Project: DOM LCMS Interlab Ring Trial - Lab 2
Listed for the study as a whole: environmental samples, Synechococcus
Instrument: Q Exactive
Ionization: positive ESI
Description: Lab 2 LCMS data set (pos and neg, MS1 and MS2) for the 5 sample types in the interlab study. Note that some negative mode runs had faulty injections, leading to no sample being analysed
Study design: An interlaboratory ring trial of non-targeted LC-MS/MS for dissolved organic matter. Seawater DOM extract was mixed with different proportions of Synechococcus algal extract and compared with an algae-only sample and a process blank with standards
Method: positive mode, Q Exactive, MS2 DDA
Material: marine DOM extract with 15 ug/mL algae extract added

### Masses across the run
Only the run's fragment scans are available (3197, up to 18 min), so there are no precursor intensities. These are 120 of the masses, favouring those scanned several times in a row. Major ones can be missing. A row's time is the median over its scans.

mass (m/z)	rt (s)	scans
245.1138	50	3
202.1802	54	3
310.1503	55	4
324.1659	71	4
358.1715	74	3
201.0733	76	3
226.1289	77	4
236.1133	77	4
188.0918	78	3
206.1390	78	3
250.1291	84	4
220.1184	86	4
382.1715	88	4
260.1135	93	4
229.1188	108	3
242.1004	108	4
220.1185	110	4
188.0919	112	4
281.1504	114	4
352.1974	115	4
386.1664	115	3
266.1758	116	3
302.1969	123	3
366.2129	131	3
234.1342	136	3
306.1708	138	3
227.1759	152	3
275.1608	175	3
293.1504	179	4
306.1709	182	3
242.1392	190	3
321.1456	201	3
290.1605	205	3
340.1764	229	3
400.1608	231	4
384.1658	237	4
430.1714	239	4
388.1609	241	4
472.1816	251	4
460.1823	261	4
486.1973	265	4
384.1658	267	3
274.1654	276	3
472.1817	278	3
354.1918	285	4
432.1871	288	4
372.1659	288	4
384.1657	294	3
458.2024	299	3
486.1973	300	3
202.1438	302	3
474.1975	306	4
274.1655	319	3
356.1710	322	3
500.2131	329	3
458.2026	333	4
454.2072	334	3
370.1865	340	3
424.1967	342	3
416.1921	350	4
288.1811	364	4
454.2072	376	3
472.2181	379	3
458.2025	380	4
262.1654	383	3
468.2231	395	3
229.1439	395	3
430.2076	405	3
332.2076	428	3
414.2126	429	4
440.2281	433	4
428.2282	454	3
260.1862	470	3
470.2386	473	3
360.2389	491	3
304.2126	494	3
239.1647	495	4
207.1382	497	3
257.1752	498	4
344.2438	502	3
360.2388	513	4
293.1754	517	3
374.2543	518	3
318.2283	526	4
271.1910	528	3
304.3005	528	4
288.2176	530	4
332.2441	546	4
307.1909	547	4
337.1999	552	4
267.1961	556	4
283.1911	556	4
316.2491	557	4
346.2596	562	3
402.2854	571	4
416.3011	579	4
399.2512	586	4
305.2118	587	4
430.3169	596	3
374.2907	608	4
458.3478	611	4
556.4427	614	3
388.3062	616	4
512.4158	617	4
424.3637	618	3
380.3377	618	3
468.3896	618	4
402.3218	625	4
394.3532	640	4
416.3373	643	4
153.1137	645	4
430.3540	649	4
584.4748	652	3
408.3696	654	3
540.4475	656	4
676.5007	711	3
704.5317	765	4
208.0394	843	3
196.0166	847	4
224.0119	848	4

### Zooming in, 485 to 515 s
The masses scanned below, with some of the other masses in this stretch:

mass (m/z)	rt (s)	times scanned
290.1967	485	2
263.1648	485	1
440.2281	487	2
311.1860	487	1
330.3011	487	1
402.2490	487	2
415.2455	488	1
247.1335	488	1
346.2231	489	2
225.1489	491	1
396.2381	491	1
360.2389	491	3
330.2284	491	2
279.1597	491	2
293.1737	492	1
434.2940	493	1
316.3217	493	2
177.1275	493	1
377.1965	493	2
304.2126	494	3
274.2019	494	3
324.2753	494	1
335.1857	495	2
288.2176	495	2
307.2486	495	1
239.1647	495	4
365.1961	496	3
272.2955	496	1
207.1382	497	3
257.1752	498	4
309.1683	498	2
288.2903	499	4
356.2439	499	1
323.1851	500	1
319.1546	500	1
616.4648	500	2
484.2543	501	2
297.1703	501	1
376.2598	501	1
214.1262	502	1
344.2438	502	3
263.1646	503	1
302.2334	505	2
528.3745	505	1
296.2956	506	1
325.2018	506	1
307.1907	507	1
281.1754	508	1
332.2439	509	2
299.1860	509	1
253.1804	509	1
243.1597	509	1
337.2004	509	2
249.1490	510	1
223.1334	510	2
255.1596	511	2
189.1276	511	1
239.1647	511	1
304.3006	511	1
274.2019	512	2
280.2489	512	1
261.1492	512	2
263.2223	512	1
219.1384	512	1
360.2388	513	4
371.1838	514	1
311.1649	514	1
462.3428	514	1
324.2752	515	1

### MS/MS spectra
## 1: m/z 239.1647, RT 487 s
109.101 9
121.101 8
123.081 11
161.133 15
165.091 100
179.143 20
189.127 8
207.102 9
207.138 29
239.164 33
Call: Ion formula C14H23O3+; adduct and structure open. (p = 1.00).
Annotated peaks: 109.101 C8H13+; 161.133 C12H17+ loss of C2H6O3; 165.091 C10H13O2+ loss of C4H10O; 179.143 C12H19O+ loss of C2H4O2; 189.127 C13H17O+; 207.138 C13H19O2+ loss of CH4O; 239.164 C14H23O3+ (precursor)

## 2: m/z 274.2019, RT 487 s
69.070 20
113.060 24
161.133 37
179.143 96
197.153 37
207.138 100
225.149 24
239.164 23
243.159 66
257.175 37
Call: Ion formula C14H28NO4+; adduct and structure open. (p = 1.00).
Annotated peaks: 69.070 C5H9+; 113.060 C6H9O2+; 161.133 C12H17+; 179.143 C12H19O+; 197.153 C12H21O2+ loss of C2H7NO2; 207.138 C13H19O2+; 225.149 C13H21O3+; 239.164 C14H23O3+ loss of H2O + NH3; 243.159 C13H23O4+ loss of CH5N; 257.175 C14H25O4+ loss of NH3

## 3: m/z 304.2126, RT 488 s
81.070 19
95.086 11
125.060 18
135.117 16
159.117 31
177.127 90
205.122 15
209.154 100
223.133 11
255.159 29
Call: Ion formula C15H30NO5+; adduct and structure open. (p = 1.00).
Annotated peaks: 81.070 C6H9+; 95.086 C7H11+; 125.060 C7H9O2+; 135.117 C10H15+; 159.117 C12H15+; 177.127 C12H17O+; 205.122 C13H17O2+; 209.154 C13H21O2+; 223.133 C13H19O3+; 255.159 C14H23O4+

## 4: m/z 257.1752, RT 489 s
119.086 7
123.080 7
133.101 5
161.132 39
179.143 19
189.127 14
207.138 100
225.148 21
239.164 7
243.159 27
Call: Ion formula C14H25O4+; adduct and structure open. (p = 1.00).
Annotated peaks: 119.086 C9H11+; 133.101 C10H13+; 161.132 C12H17+; 179.143 C12H19O+ loss of C2H6O3; 189.127 C13H17O+; 207.138 C13H19O2+; 225.148 C13H21O3+ loss of CH4O; 239.164 C14H23O3+ loss of H2O; 243.159 C13H23O4+ loss of CH2

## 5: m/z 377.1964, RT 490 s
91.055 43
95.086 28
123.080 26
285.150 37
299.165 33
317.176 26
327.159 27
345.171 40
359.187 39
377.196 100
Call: Ion C21H29O6+, likely [M+H]+ of C21H28O6; structure open. (p = 0.83).
Annotated peaks: 91.055 C7H7+; 95.086 C7H11+; 285.150 C18H21O3+ loss of C3H8O3; 299.165 C19H23O3+ loss of C2H6O3; 317.176 C19H25O4+ loss of C2H4O2; 327.159 C20H23O4+; 345.171 C20H25O5+ loss of CH4O; 359.187 C21H27O5+ loss of H2O; 377.196 C21H29O6+ (precursor)

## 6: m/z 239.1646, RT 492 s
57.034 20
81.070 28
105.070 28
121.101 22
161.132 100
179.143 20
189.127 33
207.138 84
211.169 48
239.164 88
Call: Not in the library, but it fragments like Methyl jasmonate (CCC=CCC1C(=O)CCC1CC(=O)OC) offset by +14.0157 = +CH2. (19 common, 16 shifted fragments) Formula C14H22O3, [M+H]+. The formula is firmer than the structure.
Annotated peaks: 57.034 C3H5O+; 81.070 C6H9+; 105.070 C8H9+; 161.132 C12H17+ loss of C2H6O3; 179.143 C12H19O+ loss of C2H4O2; 189.127 C13H17O+; 207.138 C13H19O2+ loss of CH4O; 239.164 C14H23O3+ (precursor)

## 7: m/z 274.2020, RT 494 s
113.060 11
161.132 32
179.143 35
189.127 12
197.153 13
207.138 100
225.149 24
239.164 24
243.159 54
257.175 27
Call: Ion formula C14H28NO4+; adduct and structure open. (p = 1.00).
Annotated peaks: 113.060 C6H9O2+; 161.132 C12H17+; 179.143 C12H19O+; 189.127 C13H17O+; 197.153 C12H21O2+ loss of C2H7NO2; 207.138 C13H19O2+; 225.149 C13H21O3+; 239.164 C14H23O3+ loss of H2O + NH3; 243.159 C13H23O4+ loss of CH5N; 257.175 C14H25O4+ loss of NH3

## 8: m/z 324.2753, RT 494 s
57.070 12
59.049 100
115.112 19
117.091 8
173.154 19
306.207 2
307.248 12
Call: Ion C16H38NO5+, likely [M+NH4]+ of C16H34O5; structure open. (p = 0.98).
Annotated peaks: 57.070 C4H9+; 59.049 C3H7O+; 115.112 C7H15O+; 117.091 C6H13O2+; 173.154 C10H21O2+; 307.248 C16H35O5+ loss of NH3

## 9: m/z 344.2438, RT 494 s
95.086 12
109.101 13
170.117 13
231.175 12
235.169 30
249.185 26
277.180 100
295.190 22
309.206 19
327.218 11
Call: Ion formula C18H34NO5+; adduct and structure open. (p = 1.00).
Annotated peaks: 95.086 C7H11+; 109.101 C8H13+; 170.117 C9H16NO2+; 231.175 C16H23O+; 235.169 C15H23O2+; 249.185 C16H25O2+; 277.180 C17H25O3+; 295.190 C17H27O4+; 309.206 C18H29O4+ loss of H2O + NH3; 327.218 C18H31O5+ loss of NH3

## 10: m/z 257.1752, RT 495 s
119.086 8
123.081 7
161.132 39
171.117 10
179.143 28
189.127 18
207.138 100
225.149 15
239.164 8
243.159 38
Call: Ion formula C14H25O4+; adduct and structure open. (p = 1.00).
Annotated peaks: 119.086 C9H11+; 161.132 C12H17+; 171.117 C13H15+; 179.143 C12H19O+ loss of C2H6O3; 189.127 C13H17O+; 207.138 C13H19O2+; 225.149 C13H21O3+ loss of CH4O; 239.164 C14H23O3+ loss of H2O; 243.159 C13H23O4+ loss of CH2

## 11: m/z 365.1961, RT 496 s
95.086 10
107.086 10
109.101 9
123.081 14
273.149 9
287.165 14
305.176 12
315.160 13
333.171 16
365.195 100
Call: Ion formula C20H29O6+; adduct and structure open. (p = 1.00).
Annotated peaks: 95.086 C7H11+; 107.086 C8H11+; 109.101 C8H13+; 273.149 C17H21O3+ loss of C3H8O3; 287.165 C18H23O3+ loss of C2H6O3; 305.176 C18H25O4+ loss of C2H4O2; 315.160 C19H23O4+; 333.171 C19H25O5+ loss of CH4O; 365.195 C20H29O6+ (precursor)

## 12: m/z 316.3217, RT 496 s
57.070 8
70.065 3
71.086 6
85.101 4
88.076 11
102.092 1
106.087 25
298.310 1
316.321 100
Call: Ion formula C19H42NO2+; adduct and structure open. (p = 1.00).
Annotated peaks: 57.070 C4H9+; 71.086 C5H11+; 85.101 C6H13+; 316.321 C19H42NO2+ (precursor)

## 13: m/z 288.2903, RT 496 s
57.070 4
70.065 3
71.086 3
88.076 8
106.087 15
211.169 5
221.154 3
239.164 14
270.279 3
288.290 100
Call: Ion formula C17H38NO2+; adduct and structure open. (p = 0.99).
Annotated peaks: 57.070 C4H9+; 71.086 C5H11+; 270.279 C17H36NO+ loss of H2O; 288.290 C17H38NO2+ (precursor)

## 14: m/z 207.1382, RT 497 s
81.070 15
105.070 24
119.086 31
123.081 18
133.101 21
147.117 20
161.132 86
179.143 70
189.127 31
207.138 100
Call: Ion formula C13H19O2+; adduct and structure open. (p = 1.00).
Annotated peaks: 81.070 C6H9+; 105.070 C8H9+; 119.086 C9H11+ loss of C4H8O2; 133.101 C10H13+ loss of C3H6O2; 147.117 C11H15+ loss of C2H4O2; 161.132 C12H17+ loss of CH2O2; 179.143 C12H19O+ loss of CO; 189.127 C13H17O+ loss of H2O; 207.138 C13H19O2+ (precursor)

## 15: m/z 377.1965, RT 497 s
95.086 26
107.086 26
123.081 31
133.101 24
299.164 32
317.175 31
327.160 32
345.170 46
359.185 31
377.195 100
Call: Ion C21H29O6+, likely [M+H]+ of C21H28O6; structure open. (p = 0.85).
Annotated peaks: 95.086 C7H11+; 107.086 C8H11+; 133.101 C10H13+; 299.164 C19H23O3+ loss of C2H6O3; 317.175 C19H25O4+ loss of C2H4O2; 327.160 C20H23O4+; 345.170 C20H25O5+ loss of CH4O; 359.185 C21H27O5+ loss of H2O; 377.195 C21H29O6+ (precursor)

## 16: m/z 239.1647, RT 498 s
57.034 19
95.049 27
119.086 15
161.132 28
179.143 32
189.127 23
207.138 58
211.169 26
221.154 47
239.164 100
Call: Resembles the [M+H]+ spectrum of Methyl jasmonate (CCC=CCC1C(=O)CCC1CC(=O)OC, m/z 225.1485); the precursor differs by +CH2. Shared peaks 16, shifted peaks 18. Ion C14H23O3+, neutral C14H22O3. The link is tentative.
Annotated peaks: 57.034 C3H5O+; 95.049 C6H7O+; 119.086 C9H11+; 161.132 C12H17+ loss of C2H6O3; 179.143 C12H19O+ loss of C2H4O2; 189.127 C13H17O+; 207.138 C13H19O2+ loss of CH4O; 221.154 C14H21O2+ loss of H2O; 239.164 C14H23O3+ (precursor)

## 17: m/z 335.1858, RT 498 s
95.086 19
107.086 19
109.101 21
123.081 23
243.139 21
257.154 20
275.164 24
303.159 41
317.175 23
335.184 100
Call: Ion formula C19H27O5+; adduct and structure open. (p = 1.00).
Annotated peaks: 95.086 C7H11+; 107.086 C8H11+; 109.101 C8H13+; 243.139 C16H19O2+ loss of C3H8O3; 257.154 C17H21O2+ loss of C2H6O3; 275.164 C17H23O3+ loss of C2H4O2; 303.159 C18H23O4+ loss of CH4O; 317.175 C19H25O4+ loss of H2O; 335.184 C19H27O5+ (precursor)

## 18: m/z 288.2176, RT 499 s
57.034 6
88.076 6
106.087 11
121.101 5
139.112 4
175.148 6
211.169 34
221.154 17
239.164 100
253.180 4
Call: Ion formula C15H30NO4+; adduct and structure open. (p = 1.00).
Annotated peaks: 57.034 C3H5O+; 139.112 C9H15O+; 175.148 C13H19+; 211.169 C13H23O2+ loss of C2H7NO2; 221.154 C14H21O2+; 239.164 C14H23O3+

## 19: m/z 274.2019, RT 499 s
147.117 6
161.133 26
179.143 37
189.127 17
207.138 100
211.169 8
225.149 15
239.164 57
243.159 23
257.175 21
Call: Ion formula C14H28NO4+; adduct and structure open. (p = 1.00).
Annotated peaks: 147.117 C11H15+; 161.133 C12H17+; 179.143 C12H19O+; 189.127 C13H17O+; 207.138 C13H19O2+; 211.169 C13H23O2+ loss of CH5NO2; 225.149 C13H21O3+; 239.164 C14H23O3+ loss of H2O + NH3; 243.159 C13H23O4+ loss of CH5N; 257.175 C14H25O4+ loss of NH3

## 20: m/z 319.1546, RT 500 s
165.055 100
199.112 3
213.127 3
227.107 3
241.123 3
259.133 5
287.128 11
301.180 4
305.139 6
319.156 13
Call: Best ion formula, uncertain: C18H23O5+. This spectrum alone may not be enough to confirm it. (p = 0.69).
Annotated peaks: 165.055 C9H9O3+; 259.133 C16H19O3+ loss of C2H4O2; 287.128 C17H19O4+ loss of CH4O; 305.139 C17H21O5+ loss of CH2; 319.156 C18H23O5+ (precursor)

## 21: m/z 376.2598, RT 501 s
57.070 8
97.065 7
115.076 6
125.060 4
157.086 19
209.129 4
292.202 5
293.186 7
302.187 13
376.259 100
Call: Ion C21H34N3O3+, likely [M+H]+ of C21H33N3O3; structure open. (p = 0.90).
Annotated peaks: 57.070 C4H9+; 97.065 C6H9O+; 115.076 C6H11O2+; 125.060 C7H9O2+; 157.086 C8H13O3+; 209.129 C11H17N2O2+; 292.202 C16H26N3O2+ loss of C5H8O; 293.186 C16H25N2O3+ loss of C5H9N; 302.187 C17H24N3O2+ loss of C4H10O; 376.259 C21H34N3O3+ (precursor)
Chance of each structure for C21H33N3O3 [M+H]+: CC(C)(C)C(=O)Nc1cc(NC(=O)C(C)(C)C)cc(NC(=O)C(C)(C)C)c1: 0.27; other: 0.73

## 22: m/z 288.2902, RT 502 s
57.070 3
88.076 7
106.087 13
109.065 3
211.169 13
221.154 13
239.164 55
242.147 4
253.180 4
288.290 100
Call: Ion formula C17H38NO2+; adduct and structure open.

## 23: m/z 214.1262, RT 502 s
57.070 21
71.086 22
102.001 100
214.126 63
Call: Best structure, with high confidence: Octhilinone, CCCCCCCCn1sccc1=O (C11H19NOS, [M+H]+). (p = 0.97).
Annotated peaks: 57.070 C4H9+ from *CCCC; 71.086 C5H11+ from *CCCCC; 102.001 C3H4NOS+; 214.126 C11H20NOS+ (precursor)
Chance of each structure for C11H19NOS [M+H]+: Octhilinone, CCCCCCCCn1sccc1=O: 0.97; other: 0.03

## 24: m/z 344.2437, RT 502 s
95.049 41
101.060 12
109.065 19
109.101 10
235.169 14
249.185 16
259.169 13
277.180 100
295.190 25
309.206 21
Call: Ion formula C18H34NO5+; adduct and structure open. (p = 1.00).
Annotated peaks: 95.049 C6H7O+; 101.060 C5H9O2+; 109.065 C7H9O+; 109.101 C8H13+; 235.169 C15H23O2+; 249.185 C16H25O2+; 259.169 C17H23O2+; 277.180 C17H25O3+; 295.190 C17H27O4+; 309.206 C18H29O4+ loss of H2O + NH3

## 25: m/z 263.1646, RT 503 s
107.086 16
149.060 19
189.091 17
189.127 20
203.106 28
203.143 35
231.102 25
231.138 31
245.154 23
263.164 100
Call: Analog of Damsin (C=C1C(=O)OC2C1CCC(C)C1CCC(=O)C12C); mass difference +14.0157, +CH2. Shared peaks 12, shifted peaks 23. Likely C16H22O3, observed as [M+H]+. The link is tentative.
Annotated peaks: 107.086 C8H11+; 189.091 C12H13O2+ loss of C4H10O; 189.127 C13H17O+ loss of C3H6O2; 203.106 C13H15O2+ loss of C3H8O; 203.143 C14H19O+ loss of C2H4O2; 231.138 C15H19O2+ loss of CH4O; 245.154 C16H21O2+ loss of H2O; 263.164 C16H23O3+ (precursor)

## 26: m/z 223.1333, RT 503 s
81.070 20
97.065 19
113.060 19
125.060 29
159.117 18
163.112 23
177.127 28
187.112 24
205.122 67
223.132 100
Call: Ion formula C13H19O3+; adduct and structure open. (p = 1.00).
Annotated peaks: 81.070 C6H9+; 97.065 C6H9O+; 113.060 C6H9O2+; 125.060 C7H9O2+ loss of C6H10O; 159.117 C12H15+ loss of CH2O2 + H2O; 163.112 C11H15O+ loss of C2H4O2; 177.127 C12H17O+ loss of CH2O2; 187.112 C13H15O+ loss of 2 H2O; 205.122 C13H17O2+ loss of H2O; 223.132 C13H19O3+ (precursor)

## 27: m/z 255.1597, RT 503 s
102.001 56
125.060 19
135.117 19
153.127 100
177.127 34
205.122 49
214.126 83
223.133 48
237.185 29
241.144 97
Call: Ion formula C14H23O4+; adduct and structure open. (p = 0.99).
Annotated peaks: 125.060 C7H9O2+; 135.117 C10H15+; 153.127 C10H17O+; 177.127 C12H17O+ loss of C2H6O3; 205.122 C13H17O2+; 223.133 C13H19O3+ loss of CH4O; 241.144 C13H21O4+ loss of CH2

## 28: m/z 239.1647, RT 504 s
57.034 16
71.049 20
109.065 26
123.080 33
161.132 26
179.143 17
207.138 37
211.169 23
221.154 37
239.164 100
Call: Ion formula C14H23O3+; adduct and structure open. (p = 1.00).
Annotated peaks: 57.034 C3H5O+; 71.049 C4H7O+; 109.065 C7H9O+; 161.132 C12H17+ loss of C2H6O3; 179.143 C12H19O+ loss of C2H4O2; 207.138 C13H19O2+ loss of CH4O; 211.169 C13H23O2+ loss of CO; 221.154 C14H21O2+ loss of H2O; 239.164 C14H23O3+ (precursor)

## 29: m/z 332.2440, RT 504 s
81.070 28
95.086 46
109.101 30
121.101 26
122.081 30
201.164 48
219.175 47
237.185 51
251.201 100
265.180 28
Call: Ion formula C17H34NO5+; adduct and structure open. (p = 1.00).
Annotated peaks: 81.070 C6H9+; 95.086 C7H11+; 109.101 C8H13+; 201.164 C15H21+; 219.175 C15H23O+; 237.185 C15H25O2+; 251.201 C16H27O2+; 265.180 C16H25O3+

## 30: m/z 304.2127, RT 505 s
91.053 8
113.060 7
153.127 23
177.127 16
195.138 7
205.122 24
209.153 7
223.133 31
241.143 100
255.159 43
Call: Ion formula C15H30NO5+; adduct and structure open. (p = 1.00).
Annotated peaks: 113.060 C6H9O2+; 153.127 C10H17O+; 177.127 C12H17O+; 195.138 C12H19O2+; 205.122 C13H17O2+; 209.153 C13H21O2+; 223.133 C13H19O3+; 241.143 C13H21O4+; 255.159 C14H23O4+

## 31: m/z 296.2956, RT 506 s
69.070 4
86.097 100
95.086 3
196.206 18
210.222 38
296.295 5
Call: Ion C19H38NO+, likely [M+H]+ of C19H37NO; structure open. (p = 0.78).
Annotated peaks: 86.097 C5H12N+; 196.206 C13H26N+; 210.222 C14H28N+ loss of C5H10O; 296.295 C19H38NO+ (precursor)

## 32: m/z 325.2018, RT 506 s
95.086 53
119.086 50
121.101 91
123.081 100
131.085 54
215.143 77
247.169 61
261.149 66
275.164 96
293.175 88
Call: Ion formula C18H29O5+; adduct and structure open. (p = 0.99).
Annotated peaks: 95.086 C7H11+; 119.086 C9H11+; 131.085 C10H11+; 215.143 C15H19O+; 247.169 C16H23O2+ loss of C2H6O3; 261.149 C16H21O3+; 275.164 C17H23O3+; 293.175 C17H25O4+ loss of CH4O

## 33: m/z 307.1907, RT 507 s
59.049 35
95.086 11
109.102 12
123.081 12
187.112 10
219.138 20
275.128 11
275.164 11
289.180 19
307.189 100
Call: Ion formula C18H27O4+; adduct and structure open. (p = 0.99).
Annotated peaks: 59.049 C3H7O+; 95.086 C7H11+; 109.102 C8H13+; 187.112 C13H15O+; 219.138 C14H19O2+ loss of C4H8O2; 275.164 C17H23O3+ loss of CH4O; 289.180 C18H25O3+ loss of H2O; 307.189 C18H27O4+ (precursor)

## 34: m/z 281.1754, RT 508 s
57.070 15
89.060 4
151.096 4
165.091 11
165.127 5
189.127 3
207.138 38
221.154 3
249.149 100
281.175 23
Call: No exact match. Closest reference: Methyl jasmonate, CCC=CCC1C(=O)CCC1CC(=O)OC ([M+H]+ 225.1485), shifted by +56.0262 (+C3H4O). 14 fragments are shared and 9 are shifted. That gives C16H24O4 ([M+H]+). The scaffold is a hypothesis.
Annotated peaks: 57.070 C4H9+; 165.091 C10H13O2+; 165.127 C11H17O+; 189.127 C13H17O+ loss of C3H8O3; 207.138 C13H19O2+ loss of C3H6O2; 221.154 C14H21O2+ loss of C2H4O2; 249.149 C15H21O3+ loss of CH4O; 281.175 C16H25O4+ (precursor)

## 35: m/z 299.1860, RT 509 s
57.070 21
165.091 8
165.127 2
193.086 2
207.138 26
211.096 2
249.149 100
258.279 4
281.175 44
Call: Ion formula C16H27O5+; adduct and structure open. (p = 1.00).
Annotated peaks: 57.070 C4H9+; 165.091 C10H13O2+; 207.138 C13H19O2+ loss of C3H8O3; 249.149 C15H21O3+; 281.175 C16H25O4+ loss of H2O

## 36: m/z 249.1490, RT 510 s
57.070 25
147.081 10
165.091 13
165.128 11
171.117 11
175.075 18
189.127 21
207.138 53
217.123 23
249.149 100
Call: Ion formula C15H21O3+; adduct and structure open. (p = 1.00).
Annotated peaks: 57.070 C4H9+; 147.081 C10H11O+; 165.091 C10H13O2+ loss of C5H8O; 165.128 C11H17O+ loss of C4H4O2; 171.117 C13H15+ loss of C2H6O3; 175.075 C11H11O2+ loss of C4H10O; 189.127 C13H17O+ loss of C2H4O2; 207.138 C13H19O2+ loss of C2H2O; 217.123 C14H17O2+ loss of CH4O; 249.149 C15H21O3+ (precursor)

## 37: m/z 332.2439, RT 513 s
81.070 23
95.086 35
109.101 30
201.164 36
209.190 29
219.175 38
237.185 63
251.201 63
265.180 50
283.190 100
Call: Ion C17H34NO5+, likely [M+NH4]+ of C17H30O5; structure open. (p = 0.99).
Annotated peaks: 81.070 C6H9+; 95.086 C7H11+; 109.101 C8H13+; 201.164 C15H21+; 209.190 C14H25O+; 219.175 C15H23O+; 237.185 C15H25O2+; 251.201 C16H27O2+; 265.180 C16H25O3+; 283.190 C16H27O4+

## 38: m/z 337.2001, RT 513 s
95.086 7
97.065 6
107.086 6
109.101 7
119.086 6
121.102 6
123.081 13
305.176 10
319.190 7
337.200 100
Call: Comes out with scan 37, and together they fit one molecule, C17H30O5, as [M+NH4]+ there and [M+Na]+ here. Going by this scan only: Best ion formula, uncertain: C19H29O5+. This scan alone may not settle the call. (p = 0.80).
Annotated peaks: 95.086 C7H11+; 97.065 C6H9O+; 107.086 C8H11+; 109.101 C8H13+; 119.086 C9H11+; 305.176 C18H25O4+ loss of CH4O; 319.190 C19H27O4+ loss of H2O; 337.200 C19H29O5+ (precursor)

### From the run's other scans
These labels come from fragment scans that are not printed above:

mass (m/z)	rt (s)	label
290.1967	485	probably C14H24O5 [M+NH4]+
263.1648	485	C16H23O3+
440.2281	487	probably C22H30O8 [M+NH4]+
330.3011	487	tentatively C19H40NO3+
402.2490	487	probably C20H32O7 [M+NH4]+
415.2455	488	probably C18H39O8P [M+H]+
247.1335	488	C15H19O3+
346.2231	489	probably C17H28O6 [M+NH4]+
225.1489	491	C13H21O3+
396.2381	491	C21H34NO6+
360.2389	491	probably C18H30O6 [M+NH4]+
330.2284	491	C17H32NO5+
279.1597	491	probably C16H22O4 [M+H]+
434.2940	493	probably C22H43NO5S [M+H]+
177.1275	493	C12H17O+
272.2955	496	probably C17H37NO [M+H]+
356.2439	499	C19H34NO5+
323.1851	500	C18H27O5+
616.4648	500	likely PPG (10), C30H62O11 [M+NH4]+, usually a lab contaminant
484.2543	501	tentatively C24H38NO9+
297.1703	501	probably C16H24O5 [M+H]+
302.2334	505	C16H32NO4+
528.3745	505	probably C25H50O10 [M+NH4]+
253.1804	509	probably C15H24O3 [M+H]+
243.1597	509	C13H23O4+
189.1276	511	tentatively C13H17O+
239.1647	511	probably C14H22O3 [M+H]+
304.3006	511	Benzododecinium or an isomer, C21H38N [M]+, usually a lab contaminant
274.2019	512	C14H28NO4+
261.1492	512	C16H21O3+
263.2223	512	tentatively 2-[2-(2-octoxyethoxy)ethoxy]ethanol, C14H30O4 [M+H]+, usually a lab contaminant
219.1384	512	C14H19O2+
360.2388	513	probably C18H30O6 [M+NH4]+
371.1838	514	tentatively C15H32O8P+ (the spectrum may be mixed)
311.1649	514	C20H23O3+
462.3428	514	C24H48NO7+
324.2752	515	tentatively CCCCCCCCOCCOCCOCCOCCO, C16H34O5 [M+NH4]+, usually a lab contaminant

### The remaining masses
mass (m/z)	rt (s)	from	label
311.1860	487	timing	probably [M+H-H2O]+ of the molecule that gives 346.2231 (C17H28O6)
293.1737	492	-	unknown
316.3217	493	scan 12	C19H42NO2+
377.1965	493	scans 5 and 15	probably C21H28O6 [M+H]+
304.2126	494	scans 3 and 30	C15H30NO5+
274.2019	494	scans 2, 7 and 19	C14H28NO4+
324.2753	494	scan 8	probably C16H34O5 [M+NH4]+
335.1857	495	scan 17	C19H27O5+
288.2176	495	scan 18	C15H30NO4+
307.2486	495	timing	probably [M+H]+ of the molecule that gives 324.2753 (C16H34O5)
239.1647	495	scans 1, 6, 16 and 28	probably C14H22O3 [M+H]+
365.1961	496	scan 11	C20H29O6+
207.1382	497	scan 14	C13H19O2+
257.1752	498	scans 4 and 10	C14H25O4+
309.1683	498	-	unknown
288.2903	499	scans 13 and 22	C17H38NO2+
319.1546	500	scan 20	tentatively C18H23O5+
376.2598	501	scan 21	probably C21H33N3O3 [M+H]+
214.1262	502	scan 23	Octhilinone, C11H19NOS [M+H]+, usually a lab contaminant
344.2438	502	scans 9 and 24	C18H34NO5+
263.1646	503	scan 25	probably C16H22O3 [M+H]+
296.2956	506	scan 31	probably C19H37NO [M+H]+
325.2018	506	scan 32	C18H29O5+
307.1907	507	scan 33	C18H27O4+
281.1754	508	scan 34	probably C16H24O4 [M+H]+
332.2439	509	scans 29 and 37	probably C17H30O5 [M+NH4]+
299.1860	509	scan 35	C16H27O5+
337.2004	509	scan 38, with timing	tentatively C19H29O5+, though it may just be [M+Na]+ of the molecule that gives 332.2439 (C17H30O5)
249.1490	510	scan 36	C15H21O3+
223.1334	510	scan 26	C13H19O3+
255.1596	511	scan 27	C14H23O4+
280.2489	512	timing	probably [M+NH4]+ of the molecule that gives 263.2223 (tentatively 2-[2-(2-octoxyethoxy)ethoxy]ethanol), usually a lab contaminant

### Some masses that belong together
- At 489 s, 2 masses probably come from one molecule, C17H28O6: 346.2231 [M+NH4]+ and 311.1860 [M+H-H2O]+.
- At 494 s, 2 masses probably come from one molecule, C16H34O5: 324.2753 [M+NH4]+ and 307.2486 [M+H]+.
- At 512 s, 2 masses probably come from one molecule, tentatively 2-[2-(2-octoxyethoxy)ethoxy]ethanol (C14H30O4), usually a lab contaminant: 263.2223 [M+H]+ and 280.2489 [M+NH4]+.